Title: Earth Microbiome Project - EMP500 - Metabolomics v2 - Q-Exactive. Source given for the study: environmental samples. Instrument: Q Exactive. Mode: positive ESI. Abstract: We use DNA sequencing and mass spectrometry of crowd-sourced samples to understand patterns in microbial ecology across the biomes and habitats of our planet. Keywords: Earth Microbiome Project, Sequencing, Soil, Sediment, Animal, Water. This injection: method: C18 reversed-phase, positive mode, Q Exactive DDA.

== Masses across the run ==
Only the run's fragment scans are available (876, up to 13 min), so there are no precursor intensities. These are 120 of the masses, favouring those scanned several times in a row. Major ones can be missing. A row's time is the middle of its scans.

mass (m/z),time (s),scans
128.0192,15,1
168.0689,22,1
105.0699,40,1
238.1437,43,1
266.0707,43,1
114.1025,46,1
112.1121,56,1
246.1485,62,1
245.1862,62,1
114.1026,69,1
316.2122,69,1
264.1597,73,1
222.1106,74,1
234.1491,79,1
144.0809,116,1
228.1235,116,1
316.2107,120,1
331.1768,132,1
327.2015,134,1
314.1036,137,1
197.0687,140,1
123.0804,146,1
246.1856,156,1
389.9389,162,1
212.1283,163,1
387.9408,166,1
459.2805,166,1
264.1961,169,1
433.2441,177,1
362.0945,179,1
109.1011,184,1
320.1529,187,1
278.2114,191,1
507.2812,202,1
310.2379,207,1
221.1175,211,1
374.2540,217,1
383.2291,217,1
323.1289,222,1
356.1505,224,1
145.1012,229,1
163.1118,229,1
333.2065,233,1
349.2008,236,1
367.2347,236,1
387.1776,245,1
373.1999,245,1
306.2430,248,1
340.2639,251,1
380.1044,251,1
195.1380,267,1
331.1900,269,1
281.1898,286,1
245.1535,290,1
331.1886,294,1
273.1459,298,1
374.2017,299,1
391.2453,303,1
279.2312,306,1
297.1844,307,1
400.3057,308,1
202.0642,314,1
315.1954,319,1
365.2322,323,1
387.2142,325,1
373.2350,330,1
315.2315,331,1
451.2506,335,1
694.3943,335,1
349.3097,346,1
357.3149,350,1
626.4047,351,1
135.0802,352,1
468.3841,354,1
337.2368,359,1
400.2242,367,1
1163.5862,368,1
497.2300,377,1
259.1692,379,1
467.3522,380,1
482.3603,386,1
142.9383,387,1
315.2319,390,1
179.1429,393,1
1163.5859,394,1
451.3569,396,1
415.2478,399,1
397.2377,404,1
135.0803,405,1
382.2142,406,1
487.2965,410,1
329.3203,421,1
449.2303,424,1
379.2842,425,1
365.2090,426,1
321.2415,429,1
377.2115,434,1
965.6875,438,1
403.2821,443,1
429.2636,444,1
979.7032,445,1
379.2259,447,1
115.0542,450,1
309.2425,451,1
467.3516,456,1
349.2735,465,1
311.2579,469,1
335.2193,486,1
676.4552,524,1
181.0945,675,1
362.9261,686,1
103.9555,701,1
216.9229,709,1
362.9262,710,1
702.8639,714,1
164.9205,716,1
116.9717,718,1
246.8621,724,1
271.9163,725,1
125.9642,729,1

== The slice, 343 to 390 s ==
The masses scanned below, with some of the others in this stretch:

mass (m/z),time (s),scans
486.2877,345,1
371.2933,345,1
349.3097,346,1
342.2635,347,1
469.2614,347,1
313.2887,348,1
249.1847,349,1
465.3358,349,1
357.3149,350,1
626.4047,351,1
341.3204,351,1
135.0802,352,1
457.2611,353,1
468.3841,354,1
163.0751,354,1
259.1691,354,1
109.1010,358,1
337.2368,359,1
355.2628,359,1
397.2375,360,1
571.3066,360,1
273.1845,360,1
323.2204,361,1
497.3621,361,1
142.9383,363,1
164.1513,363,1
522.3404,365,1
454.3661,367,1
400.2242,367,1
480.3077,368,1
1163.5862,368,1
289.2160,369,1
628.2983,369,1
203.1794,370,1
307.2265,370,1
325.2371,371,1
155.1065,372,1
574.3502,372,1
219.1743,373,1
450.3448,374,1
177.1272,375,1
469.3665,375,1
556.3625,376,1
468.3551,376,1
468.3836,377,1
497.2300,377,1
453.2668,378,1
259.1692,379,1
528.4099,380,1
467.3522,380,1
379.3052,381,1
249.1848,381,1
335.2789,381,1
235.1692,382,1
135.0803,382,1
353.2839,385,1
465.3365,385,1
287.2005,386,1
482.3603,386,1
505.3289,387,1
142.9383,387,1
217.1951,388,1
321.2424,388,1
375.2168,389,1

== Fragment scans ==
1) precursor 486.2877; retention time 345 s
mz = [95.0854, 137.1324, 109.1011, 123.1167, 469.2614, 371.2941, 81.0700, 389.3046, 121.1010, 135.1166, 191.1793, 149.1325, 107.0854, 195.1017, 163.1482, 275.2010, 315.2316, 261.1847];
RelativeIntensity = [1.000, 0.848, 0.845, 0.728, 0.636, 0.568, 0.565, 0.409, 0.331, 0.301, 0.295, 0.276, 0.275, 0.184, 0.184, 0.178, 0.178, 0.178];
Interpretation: C25H44NO6S+; most likely C25H40O6S as [M+NH4]+. No structure assigned.
Ranked candidates for C25H40O6S [M+NH4]+:
- halisulfate 9, CC1CCC2C(=CCCC2(C)C)C1(C)CCC(CCCC1=CC(=O)OC1)COS(=O)(=O)O 0.07
- CC1CCC2C(=CCCC2(C)C)C1(C)CCC(CCCC1=CCOC1=O)COS(=O)(=O)O 0.05
- not listed 0.88
Peak formulas, by exact mass:
- m/z 81.0700 C6H9+
- m/z 95.0854 C7H11+
- m/z 107.0854 C8H11+
- m/z 109.1011 C8H13+
- m/z 121.1010 C9H13+
- m/z 123.1167 C9H15+
- m/z 135.1166 C10H15+
- m/z 137.1324 C10H17+
- m/z 149.1325 C11H17+
- m/z 163.1482 C12H19+
- m/z 191.1793 C14H23+
- m/z 195.1017 C11H15O3+
- m/z 261.1847 C17H25O2+
- m/z 275.2010 C18H27O2+
- m/z 315.2316 C21H31O2+
- m/z 389.3046 C25H41O3+ loss of H3NO3S
- m/z 469.2614 C25H41O6S+ loss of NH3

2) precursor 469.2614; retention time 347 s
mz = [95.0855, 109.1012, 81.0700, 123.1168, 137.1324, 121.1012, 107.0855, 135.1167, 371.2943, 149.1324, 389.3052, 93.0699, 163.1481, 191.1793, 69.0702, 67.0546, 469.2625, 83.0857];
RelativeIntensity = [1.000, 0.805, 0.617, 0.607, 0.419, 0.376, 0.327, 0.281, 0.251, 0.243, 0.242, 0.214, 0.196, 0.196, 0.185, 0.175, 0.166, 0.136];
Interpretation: Elutes with scan 1, and the two masses fit one molecule, C25H40O6S, as [M+NH4]+ there and [M+H]+ here. The ion is then C25H41O6S+.
Peak formulas, by exact mass:
- m/z 67.0546 C5H7+
- m/z 69.0702 C5H9+
- m/z 81.0700 C6H9+
- m/z 83.0857 C6H11+
- m/z 93.0699 C7H9+
- m/z 95.0855 C7H11+
- m/z 107.0855 C8H11+
- m/z 109.1012 C8H13+
- m/z 121.1012 C9H13+
- m/z 123.1168 C9H15+
- m/z 135.1167 C10H15+
- m/z 137.1324 C10H17+
- m/z 149.1324 C11H17+
- m/z 163.1481 C12H19+
- m/z 191.1793 C14H23+
- m/z 371.2943 C25H39O2+ loss of H2O4S
- m/z 389.3052 C25H41O3+ loss of SO3
- m/z 469.2625 C25H41O6S+ precursor

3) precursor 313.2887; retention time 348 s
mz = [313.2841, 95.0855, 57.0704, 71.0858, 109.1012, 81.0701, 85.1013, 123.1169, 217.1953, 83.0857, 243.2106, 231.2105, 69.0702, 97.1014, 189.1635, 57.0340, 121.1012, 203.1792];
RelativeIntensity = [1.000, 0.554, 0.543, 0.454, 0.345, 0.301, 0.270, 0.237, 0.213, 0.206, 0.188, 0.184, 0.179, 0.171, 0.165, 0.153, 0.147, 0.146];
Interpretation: Tentative formulas, best first: C23H37+, score 0.90. If C23H37+: peaks explained: 243.2106 C18H27+, 231.2105 C17H27+, 217.1953 C16H25+, 203.1792 C15H23+, 189.1635 C14H21+, 123.1169 C9H15+, 121.1012 C9H13+, 109.1012 C8H13+, 97.1014 C7H13+, 95.0855 C7H11+, 85.1013 C6H13+, 83.0857 C6H11+, 81.0701 C6H9+, 71.0858 C5H11+, 69.0702 C5H9+, 57.0704 C4H9+.

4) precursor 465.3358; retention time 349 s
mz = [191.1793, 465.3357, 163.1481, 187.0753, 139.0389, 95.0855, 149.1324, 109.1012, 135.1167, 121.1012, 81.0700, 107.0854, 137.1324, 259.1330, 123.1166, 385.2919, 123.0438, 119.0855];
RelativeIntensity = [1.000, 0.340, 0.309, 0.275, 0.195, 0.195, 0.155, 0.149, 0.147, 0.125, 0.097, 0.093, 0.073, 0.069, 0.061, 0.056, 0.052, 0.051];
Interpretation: Ion formula probably C31H45O3+.
Peak formulas, by exact mass:
- m/z 81.0700 C6H9+
- m/z 95.0855 C7H11+
- m/z 107.0854 C8H11+
- m/z 109.1012 C8H13+
- m/z 119.0855 C9H11+
- m/z 121.1012 C9H13+
- m/z 123.0438 C7H7O2+
- m/z 123.1166 C9H15+
- m/z 135.1167 C10H15+
- m/z 137.1324 C10H17+
- m/z 139.0389 C7H7O3+
- m/z 149.1324 C11H17+
- m/z 163.1481 C12H19+
- m/z 187.0753 C12H11O2+
- m/z 191.1793 C14H23+
- m/z 259.1330 C16H19O3+
- m/z 465.3357 C31H45O3+ precursor

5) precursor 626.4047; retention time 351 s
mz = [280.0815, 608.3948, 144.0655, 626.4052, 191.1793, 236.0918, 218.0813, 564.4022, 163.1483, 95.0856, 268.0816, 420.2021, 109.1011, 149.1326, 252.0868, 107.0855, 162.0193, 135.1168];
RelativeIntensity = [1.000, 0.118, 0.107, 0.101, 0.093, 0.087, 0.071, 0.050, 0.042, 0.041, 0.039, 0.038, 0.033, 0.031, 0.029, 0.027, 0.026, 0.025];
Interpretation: Ion formula probably C37H56NO7+.
Peak formulas, by exact mass:
- m/z 95.0856 C7H11+
- m/z 144.0655 C6H10NO3+
- m/z 163.1483 C12H19+
- m/z 191.1793 C14H23+
- m/z 218.0813 C12H12NO3+
- m/z 236.0918 C12H14NO4+
- m/z 280.0815 C13H14NO6+
- m/z 608.3948 C37H54NO6+ loss of H2O
- m/z 626.4052 C37H56NO7+ precursor

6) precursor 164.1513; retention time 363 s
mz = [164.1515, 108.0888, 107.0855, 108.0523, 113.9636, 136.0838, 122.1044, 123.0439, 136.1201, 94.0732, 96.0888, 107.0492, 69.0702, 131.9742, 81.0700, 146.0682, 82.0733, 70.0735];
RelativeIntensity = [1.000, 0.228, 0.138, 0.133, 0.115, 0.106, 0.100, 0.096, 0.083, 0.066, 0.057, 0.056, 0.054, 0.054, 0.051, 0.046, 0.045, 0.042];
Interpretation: The ion is C12H19+. What was isolated is the M+1 isotope of that ion.

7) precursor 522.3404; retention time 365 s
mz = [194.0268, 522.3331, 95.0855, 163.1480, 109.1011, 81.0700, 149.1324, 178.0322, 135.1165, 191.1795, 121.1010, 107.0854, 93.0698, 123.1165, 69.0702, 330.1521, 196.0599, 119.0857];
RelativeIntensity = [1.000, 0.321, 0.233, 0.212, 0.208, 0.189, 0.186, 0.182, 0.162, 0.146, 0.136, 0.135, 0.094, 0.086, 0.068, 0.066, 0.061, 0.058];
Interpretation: Tentative formulas, best first: C33H48NO2S+, score 0.10; C27H49NNaO7+, score 0.09. By mass alone: 163.1480 C12H19+, 149.1324 C11H17+, 135.1165 C10H15+, 123.1165 C9H15+, 121.1010 C9H13+, 119.0857 C9H11+, 109.1011 C8H13+, 107.0854 C8H11+, 95.0855 C7H11+, 93.0698 C7H9+, 81.0700 C6H9+, 69.0702 C5H9+.

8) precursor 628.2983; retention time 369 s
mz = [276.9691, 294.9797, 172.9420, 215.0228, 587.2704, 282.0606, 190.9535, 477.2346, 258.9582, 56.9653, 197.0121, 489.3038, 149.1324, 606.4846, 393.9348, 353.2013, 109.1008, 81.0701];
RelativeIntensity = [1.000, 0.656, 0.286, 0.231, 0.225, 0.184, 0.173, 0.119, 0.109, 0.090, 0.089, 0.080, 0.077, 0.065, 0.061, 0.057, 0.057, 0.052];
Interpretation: Tentative formulas, best first: C25H53NNaO11P2+, score 0.12. By mass alone: 149.1324 C11H17+, 109.1008 C8H13+, 81.0701 C6H9+.

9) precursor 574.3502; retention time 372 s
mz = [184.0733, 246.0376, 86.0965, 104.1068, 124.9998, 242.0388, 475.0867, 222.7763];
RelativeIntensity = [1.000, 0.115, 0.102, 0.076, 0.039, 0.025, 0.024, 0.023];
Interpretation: Ion formula probably C29H53NO8P+.
Peak formulas, by exact mass:
- m/z 86.0965 C5H12N+
- m/z 104.1068 C5H14NO+
- m/z 184.0733 C5H15NO4P+
- m/z 246.0376 C5H13NO8P+

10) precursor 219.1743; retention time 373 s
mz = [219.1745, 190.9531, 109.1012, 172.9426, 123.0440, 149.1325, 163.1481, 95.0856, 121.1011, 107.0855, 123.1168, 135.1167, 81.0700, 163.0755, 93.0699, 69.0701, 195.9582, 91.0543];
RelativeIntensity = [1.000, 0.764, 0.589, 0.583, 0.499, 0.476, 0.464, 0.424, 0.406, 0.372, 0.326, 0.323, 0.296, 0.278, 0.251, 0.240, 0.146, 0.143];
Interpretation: The ion is C15H23O+. Class: Prenol lipids.
Peak formulas, by exact mass:
- m/z 69.0701 C5H9+
- m/z 81.0700 C6H9+
- m/z 91.0543 C7H7+
- m/z 93.0699 C7H9+
- m/z 95.0856 C7H11+
- m/z 107.0855 C8H11+
- m/z 109.1012 C8H13+
- m/z 121.1011 C9H13+ loss of C6H10O
- m/z 123.1168 C9H15+ loss of C6H8O
- m/z 135.1167 C10H15+ loss of C5H8O
- m/z 149.1325 C11H17+ loss of C4H6O
- m/z 163.1481 C12H19+ loss of C3H4O
- m/z 219.1745 C15H23O+ precursor

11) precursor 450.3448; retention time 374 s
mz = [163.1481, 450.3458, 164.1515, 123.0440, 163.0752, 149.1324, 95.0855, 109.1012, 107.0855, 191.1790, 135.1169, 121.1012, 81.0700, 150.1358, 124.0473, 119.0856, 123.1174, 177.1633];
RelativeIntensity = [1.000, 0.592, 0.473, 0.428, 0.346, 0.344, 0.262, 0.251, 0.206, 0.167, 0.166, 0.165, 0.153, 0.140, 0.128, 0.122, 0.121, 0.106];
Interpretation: Ion formula probably C31H45O2+. What was isolated is the M+1 isotope of that ion.

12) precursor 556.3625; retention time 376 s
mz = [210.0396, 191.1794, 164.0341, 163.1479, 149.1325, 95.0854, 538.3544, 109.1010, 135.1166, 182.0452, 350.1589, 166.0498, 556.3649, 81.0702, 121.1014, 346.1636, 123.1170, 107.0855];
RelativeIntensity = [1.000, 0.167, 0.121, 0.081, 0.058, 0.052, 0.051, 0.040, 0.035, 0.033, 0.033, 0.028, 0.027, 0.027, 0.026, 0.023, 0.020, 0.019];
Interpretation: Tentative formulas, best first: C33H50NO6+, score 0.71; C26H55NO9P+, score 0.25. If C33H50NO6+: assigned product ions: 538.3544 C33H48NO5+, 210.0396 C9H8NO5+, 191.1794 C14H23+, 164.0341 C8H6NO3+, 163.1479 C12H19+, 149.1325 C11H17+, 109.1010 C8H13+, 95.0854 C7H11+.

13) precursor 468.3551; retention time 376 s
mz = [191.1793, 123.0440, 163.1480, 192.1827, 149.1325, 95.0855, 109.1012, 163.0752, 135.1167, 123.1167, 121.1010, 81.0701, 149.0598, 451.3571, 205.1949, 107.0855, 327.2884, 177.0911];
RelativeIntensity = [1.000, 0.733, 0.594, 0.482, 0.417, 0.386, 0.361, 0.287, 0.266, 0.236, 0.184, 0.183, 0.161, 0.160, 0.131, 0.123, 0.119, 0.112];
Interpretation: Ion formula probably C31H47O3+. What was isolated is the M+1 isotope of that ion.

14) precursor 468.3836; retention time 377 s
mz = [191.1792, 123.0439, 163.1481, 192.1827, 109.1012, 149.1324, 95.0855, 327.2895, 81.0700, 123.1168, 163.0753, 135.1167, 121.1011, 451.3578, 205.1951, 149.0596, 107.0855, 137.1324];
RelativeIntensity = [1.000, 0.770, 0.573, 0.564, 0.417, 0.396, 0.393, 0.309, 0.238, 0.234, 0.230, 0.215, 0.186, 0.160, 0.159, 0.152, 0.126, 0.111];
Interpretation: Ion formula probably C31H50NO2+. Another ion of the same compound would help confirm this.
Peak formulas, by exact mass:
- m/z 81.0700 C6H9+
- m/z 95.0855 C7H11+
- m/z 107.0855 C8H11+
- m/z 109.1012 C8H13+
- m/z 121.1011 C9H13+
- m/z 123.0439 C7H7O2+
- m/z 123.1168 C9H15+
- m/z 135.1167 C10H15+
- m/z 137.1324 C10H17+
- m/z 149.0596 C9H9O2+
- m/z 149.1324 C11H17+
- m/z 163.0753 C10H11O2+
- m/z 163.1481 C12H19+
- m/z 191.1792 C14H23+
- m/z 205.1951 C15H25+
- m/z 451.3578 C31H47O2+ loss of NH3

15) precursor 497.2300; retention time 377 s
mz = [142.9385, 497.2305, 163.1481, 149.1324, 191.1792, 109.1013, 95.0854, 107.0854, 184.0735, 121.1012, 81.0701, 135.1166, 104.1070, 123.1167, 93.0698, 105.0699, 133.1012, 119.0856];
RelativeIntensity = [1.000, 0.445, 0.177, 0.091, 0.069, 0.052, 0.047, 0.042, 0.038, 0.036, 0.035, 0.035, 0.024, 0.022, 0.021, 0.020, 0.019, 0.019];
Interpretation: By mass alone: 163.1481 C12H19+, 149.1324 C11H17+, 109.1013 C8H13+.

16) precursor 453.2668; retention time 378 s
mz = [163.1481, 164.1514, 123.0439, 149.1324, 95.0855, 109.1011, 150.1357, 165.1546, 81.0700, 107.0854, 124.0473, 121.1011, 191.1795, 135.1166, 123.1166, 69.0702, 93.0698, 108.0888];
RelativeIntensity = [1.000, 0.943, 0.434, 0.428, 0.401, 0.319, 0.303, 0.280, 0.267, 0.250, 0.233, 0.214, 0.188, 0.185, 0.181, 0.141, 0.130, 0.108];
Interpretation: By mass alone: 163.1481 C12H19+, 149.1324 C11H17+, 135.1166 C10H15+, 123.1166 C9H15+, 123.0439 C7H7O2+, 121.1011 C9H13+, 109.1011 C8H13+, 107.0854 C8H11+, 95.0855 C7H11+, 93.0698 C7H9+, 81.0700 C6H9+, 69.0702 C5H9+.

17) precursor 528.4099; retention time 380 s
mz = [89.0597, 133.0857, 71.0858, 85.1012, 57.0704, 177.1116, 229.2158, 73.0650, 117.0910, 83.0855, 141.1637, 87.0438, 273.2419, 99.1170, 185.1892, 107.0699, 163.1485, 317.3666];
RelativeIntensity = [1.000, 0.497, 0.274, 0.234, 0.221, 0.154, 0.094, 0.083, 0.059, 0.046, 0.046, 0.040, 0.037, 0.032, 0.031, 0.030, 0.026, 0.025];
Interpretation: [M+NH4]+ of C26H54O9; probably CCCCCCCCCCOCCOCCOCCOCCOCCOCCOCCOCCO or a near isomer.
Peak formulas, by exact mass:
- m/z 57.0704 C4H9+
- m/z 71.0858 C5H11+
- m/z 73.0650 C4H9O+
- m/z 83.0855 C6H11+
- m/z 85.1012 C6H13+
- m/z 87.0438 C4H7O2+
- m/z 89.0597 C4H9O2+
- m/z 117.0910 C6H13O2+
- m/z 133.0857 C6H13O3+
- m/z 141.1637 C10H21+
- m/z 177.1116 C8H17O4+
- m/z 229.2158 C14H29O2+

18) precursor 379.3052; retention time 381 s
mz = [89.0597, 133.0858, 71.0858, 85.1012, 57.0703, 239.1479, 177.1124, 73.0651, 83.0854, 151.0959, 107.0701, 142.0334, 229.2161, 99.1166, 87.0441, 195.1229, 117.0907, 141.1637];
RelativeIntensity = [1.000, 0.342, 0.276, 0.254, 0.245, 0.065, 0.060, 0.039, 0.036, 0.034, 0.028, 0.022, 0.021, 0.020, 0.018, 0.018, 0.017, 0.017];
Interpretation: [M+H]+ of C20H42O6; a weak lead is 2-[2-[2-[2-(2-decoxyethoxy)ethoxy]ethoxy]ethoxy]ethanol, CCCCCCCCCCOCCOCCOCCOCCOCCO or something close to it. Class: Organooxygen compounds.
Peak formulas, by exact mass:
- m/z 57.0703 C4H9+
- m/z 71.0858 C5H11+
- m/z 85.1012 C6H13+
- m/z 89.0597 C4H9O2+
- m/z 133.0858 C6H13O3+
- m/z 177.1124 C8H17O4+
- m/z 239.1479 C10H23O6+

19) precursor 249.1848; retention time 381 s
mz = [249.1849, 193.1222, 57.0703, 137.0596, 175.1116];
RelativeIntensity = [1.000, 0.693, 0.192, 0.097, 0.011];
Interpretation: Likely 3',5'-Bis(tert-butyl)-4'-hydroxyacetophenone, CC(=O)c1cc(C(C)(C)C)c(O)c(C(C)(C)C)c1 (C16H24O2, [M+H]+).
Ranked candidates for C16H24O2 [M+H]+:
- 3',5'-Bis(tert-butyl)-4'-hydroxyacetophenone, CC(=O)c1cc(C(C)(C)C)c(O)c(C(C)(C)C)c1 0.76
- 1-(3,5-ditert-butyl-2-hydroxyphenyl)ethanone, CC(=O)c1cc(C(C)(C)C)cc(C(C)(C)C)c1O 0.03
- 7-tert-butyl-2,2,8-trimethyl-3,4-dihydrochromen-6-ol, Cc1c2c(cc(O)c1C(C)(C)C)CCC(C)(C)O2 0.03
- not listed 0.18
Peak formulas, by exact mass:
- m/z 57.0703 C4H9+ (piece *C(C)(C)C)
- m/z 137.0596 C8H9O2+
- m/z 193.1222 C12H17O2+ (piece *c1cc(C(C)=O)cc(C(C)(C)C)c1O)
- m/z 249.1849 C16H25O2+ precursor

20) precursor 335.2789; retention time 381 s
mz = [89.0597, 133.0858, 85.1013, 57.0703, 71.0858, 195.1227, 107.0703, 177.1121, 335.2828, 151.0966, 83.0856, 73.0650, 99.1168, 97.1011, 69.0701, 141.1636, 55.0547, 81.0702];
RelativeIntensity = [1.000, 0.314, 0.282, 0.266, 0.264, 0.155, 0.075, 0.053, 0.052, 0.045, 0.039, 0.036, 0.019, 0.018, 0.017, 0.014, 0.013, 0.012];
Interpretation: [M+H]+ of C18H38O5; a weak lead is 2-[2-[2-(2-decoxyethoxy)ethoxy]ethoxy]ethanol, CCCCCCCCCCOCCOCCOCCOCCO or something close to it. Class: Organooxygen compounds.
Peak formulas, by exact mass:
- m/z 57.0703 C4H9+
- m/z 71.0858 C5H11+
- m/z 85.1013 C6H13+
- m/z 107.0703 C4H11O3+
- m/z 151.0966 C6H15O4+
- m/z 195.1227 C8H19O5+
- m/z 335.2828 C18H39O5+ precursor

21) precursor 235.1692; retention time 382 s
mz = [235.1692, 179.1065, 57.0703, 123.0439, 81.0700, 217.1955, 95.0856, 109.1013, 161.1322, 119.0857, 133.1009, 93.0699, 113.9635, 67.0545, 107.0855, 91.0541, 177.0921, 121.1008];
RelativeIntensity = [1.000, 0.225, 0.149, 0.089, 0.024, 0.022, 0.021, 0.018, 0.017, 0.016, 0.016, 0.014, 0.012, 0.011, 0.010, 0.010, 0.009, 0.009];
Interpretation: Likely 3,5-Ditert-butyl-4-hydroxybenzaldehyde, CC(C)(C)c1cc(C=O)cc(C(C)(C)C)c1O (C15H22O2, [M+H]+).
Ranked candidates for C15H22O2 [M+H]+:
- 3,5-Ditert-butyl-4-hydroxybenzaldehyde, CC(C)(C)c1cc(C=O)cc(C(C)(C)C)c1O 0.83
- 3,5-Di-tert-butylsalicylaldehyde, CC(C)(C)c1cc(C=O)c(O)c(C(C)(C)C)c1 0.06
- not listed 0.11
Peak formulas, by exact mass:
- m/z 57.0703 C4H9+ (piece *C(C)(C)C)
- m/z 67.0545 C5H7+
- m/z 81.0700 C6H9+
- m/z 91.0541 C7H7+ benzyl/tropylium
- m/z 93.0699 C7H9+
- m/z 95.0856 C7H11+
- m/z 107.0855 C8H11+
- m/z 109.1013 C8H13+
- m/z 119.0857 C9H11+
- m/z 121.1008 C9H13+
- m/z 123.0439 C7H7O2+
- m/z 133.1009 C10H13+
- m/z 161.1322 C12H17+ loss of C3H6O2
- m/z 179.1065 C11H15O2+ (piece *c1cc(C=O)cc(C(C)(C)C)c1O)
- m/z 235.1692 C15H23O2+ precursor

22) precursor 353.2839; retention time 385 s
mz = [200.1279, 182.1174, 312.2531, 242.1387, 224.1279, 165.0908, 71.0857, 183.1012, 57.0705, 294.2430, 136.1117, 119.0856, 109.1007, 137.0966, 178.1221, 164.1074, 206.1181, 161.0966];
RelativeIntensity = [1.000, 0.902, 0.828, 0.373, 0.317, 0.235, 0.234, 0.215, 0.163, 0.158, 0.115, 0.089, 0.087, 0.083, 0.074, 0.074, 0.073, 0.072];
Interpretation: Ion formula probably C25H37O+. This scan alone may not settle the call. Much of the strong signal is not assigned to this ion.

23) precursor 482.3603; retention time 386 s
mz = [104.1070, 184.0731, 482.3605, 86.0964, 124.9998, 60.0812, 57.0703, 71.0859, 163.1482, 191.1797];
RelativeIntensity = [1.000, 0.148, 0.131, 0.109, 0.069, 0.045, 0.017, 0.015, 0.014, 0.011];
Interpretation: LPC O-16:0, C24H52NO6P, [M+H]+ (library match). (ether lysophosphatidylcholine).
Peak formulas, by exact mass:
- m/z 57.0703 C4H9+
- m/z 60.0812 C3H10N+
- m/z 71.0859 C5H11+
- m/z 86.0964 C5H12N+
- m/z 104.1070 C5H14NO+
- m/z 124.9998 C2H6O4P+
- m/z 184.0731 C5H15NO4P+
- m/z 482.3605 C24H53NO6P+ precursor

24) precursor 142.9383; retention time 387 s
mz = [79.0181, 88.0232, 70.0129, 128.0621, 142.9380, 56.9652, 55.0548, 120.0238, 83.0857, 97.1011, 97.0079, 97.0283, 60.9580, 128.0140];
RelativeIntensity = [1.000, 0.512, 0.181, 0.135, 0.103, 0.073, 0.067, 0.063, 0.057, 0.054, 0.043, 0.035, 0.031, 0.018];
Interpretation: Unassigned.

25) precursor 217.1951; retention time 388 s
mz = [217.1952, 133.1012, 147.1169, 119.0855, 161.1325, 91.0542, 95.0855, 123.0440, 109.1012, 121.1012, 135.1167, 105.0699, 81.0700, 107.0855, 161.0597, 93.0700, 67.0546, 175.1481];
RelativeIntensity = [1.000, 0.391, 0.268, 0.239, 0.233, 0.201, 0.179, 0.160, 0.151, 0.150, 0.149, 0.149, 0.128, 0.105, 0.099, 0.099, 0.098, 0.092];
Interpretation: The ion is C16H25+.
Peak formulas, by exact mass:
- m/z 67.0546 C5H7+
- m/z 81.0700 C6H9+
- m/z 91.0542 C7H7+
- m/z 93.0700 C7H9+
- m/z 95.0855 C7H11+
- m/z 105.0699 C8H9+
- m/z 107.0855 C8H11+
- m/z 109.1012 C8H13+
- m/z 119.0855 C9H11+ loss of C7H14
- m/z 121.1012 C9H13+ loss of C7H12
- m/z 133.1012 C10H13+ loss of C6H12
- m/z 135.1167 C10H15+ loss of C6H10
- m/z 147.1169 C11H15+ loss of C5H10
- m/z 161.1325 C12H17+ loss of C4H8
- m/z 175.1481 C13H19+ loss of C3H6
- m/z 217.1952 C16H25+ precursor

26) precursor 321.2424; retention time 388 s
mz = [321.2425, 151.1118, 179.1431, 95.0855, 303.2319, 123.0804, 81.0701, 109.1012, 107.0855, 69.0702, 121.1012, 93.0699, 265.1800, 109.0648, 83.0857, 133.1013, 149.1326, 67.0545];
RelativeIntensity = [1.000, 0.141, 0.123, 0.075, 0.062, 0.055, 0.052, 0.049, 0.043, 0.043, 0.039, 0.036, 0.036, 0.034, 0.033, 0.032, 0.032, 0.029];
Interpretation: The ion is C20H33O3+.
Peak formulas, by exact mass:
- m/z 67.0545 C5H7+
- m/z 69.0702 C5H9+
- m/z 81.0701 C6H9+
- m/z 83.0857 C6H11+
- m/z 93.0699 C7H9+
- m/z 95.0855 C7H11+
- m/z 107.0855 C8H11+
- m/z 109.0648 C7H9O+
- m/z 109.1012 C8H13+
- m/z 121.1012 C9H13+
- m/z 123.0804 C8H11O+
- m/z 133.1013 C10H13+
- m/z 149.1326 C11H17+
- m/z 151.1118 C10H15O+
- m/z 179.1431 C12H19O+
- m/z 265.1800 C16H25O3+ loss of C4H8
- m/z 303.2319 C20H31O2+ loss of H2O
- m/z 321.2425 C20H33O3+ precursor

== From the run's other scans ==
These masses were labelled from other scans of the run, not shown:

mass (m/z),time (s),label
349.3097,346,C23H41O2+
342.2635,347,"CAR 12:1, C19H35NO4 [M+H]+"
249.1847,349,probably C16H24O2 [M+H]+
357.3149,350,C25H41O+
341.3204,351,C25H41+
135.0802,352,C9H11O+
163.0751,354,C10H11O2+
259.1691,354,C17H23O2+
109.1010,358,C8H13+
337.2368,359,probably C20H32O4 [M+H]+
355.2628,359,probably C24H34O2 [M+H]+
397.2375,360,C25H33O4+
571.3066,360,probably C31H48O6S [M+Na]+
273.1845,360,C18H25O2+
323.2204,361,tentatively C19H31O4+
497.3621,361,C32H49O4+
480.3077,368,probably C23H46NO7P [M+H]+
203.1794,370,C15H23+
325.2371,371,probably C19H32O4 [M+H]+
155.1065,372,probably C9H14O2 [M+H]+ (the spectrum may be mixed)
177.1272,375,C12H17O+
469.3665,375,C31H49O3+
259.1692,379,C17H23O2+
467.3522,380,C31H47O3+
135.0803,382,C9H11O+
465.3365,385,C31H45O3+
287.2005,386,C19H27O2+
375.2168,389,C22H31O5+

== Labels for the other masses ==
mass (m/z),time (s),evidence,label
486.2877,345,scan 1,probably C25H40O6S [M+NH4]+
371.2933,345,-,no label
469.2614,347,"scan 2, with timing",probably [M+H]+ of the molecule that gives 486.2877 (C25H40O6S)
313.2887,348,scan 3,no label
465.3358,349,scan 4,tentatively C31H45O3+
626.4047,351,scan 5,tentatively C37H56NO7+
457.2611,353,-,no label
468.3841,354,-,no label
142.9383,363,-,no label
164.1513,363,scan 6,perhaps an isotope peak of C12H19+
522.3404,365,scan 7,no label
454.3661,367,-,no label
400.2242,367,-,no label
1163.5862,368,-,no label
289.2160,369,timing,probably [M+H-2H2O]+ of the molecule that gives 325.2371 (C19H32O4)
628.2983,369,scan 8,no label
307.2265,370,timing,probably [M+H-H2O]+ of the molecule that gives 325.2371 (C19H32O4)
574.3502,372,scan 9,tentatively C29H53NO8P+
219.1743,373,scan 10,C15H23O+
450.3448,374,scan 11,perhaps an isotope peak of C31H45O2+
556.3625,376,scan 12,no label
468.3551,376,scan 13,perhaps an isotope peak of C31H47O3+
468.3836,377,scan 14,tentatively C31H50NO2+
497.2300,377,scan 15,no label
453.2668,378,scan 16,no label
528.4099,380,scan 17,"likely CCCCCCCCCCOCCOCCOCCOCCOCCOCCOCCOCCO or an isomer, C26H54O9 [M+NH4]+, usually a lab contaminant"
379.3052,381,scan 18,"tentatively 2-[2-[2-[2-(2-decoxyethoxy)ethoxy]ethoxy]ethoxy]ethanol or an isomer, C20H42O6 [M+H]+, usually a lab contaminant"
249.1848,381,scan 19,"likely 3',5'-Bis(tert-butyl)-4'-hydroxyacetophenone, C16H24O2 [M+H]+, usually a lab contaminant"
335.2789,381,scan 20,"tentatively 2-[2-[2-(2-decoxyethoxy)ethoxy]ethoxy]ethanol or an isomer, C18H38O5 [M+H]+, usually a lab contaminant"
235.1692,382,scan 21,"likely 3,5-Ditert-butyl-4-hydroxybenzaldehyde, C15H22O2 [M+H]+, usually a lab contaminant"
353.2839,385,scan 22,tentatively C25H37O+ (the spectrum may be mixed)
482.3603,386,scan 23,"putatively LPC O-16:0, C24H52NO6P [M+H]+"
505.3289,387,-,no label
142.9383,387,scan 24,no label
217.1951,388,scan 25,C16H25+
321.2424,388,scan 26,C20H33O3+

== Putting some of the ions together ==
- At 345 s, 2 masses probably come from one molecule, C25H40O6S: 486.2877 [M+NH4]+ and 469.2614 [M+H]+.
- At 371 s, 3 masses probably come from one molecule, C19H32O4: 325.2371 [M+H]+, 307.2265 [M+H-H2O]+ and 289.2160 [M+H-2H2O]+.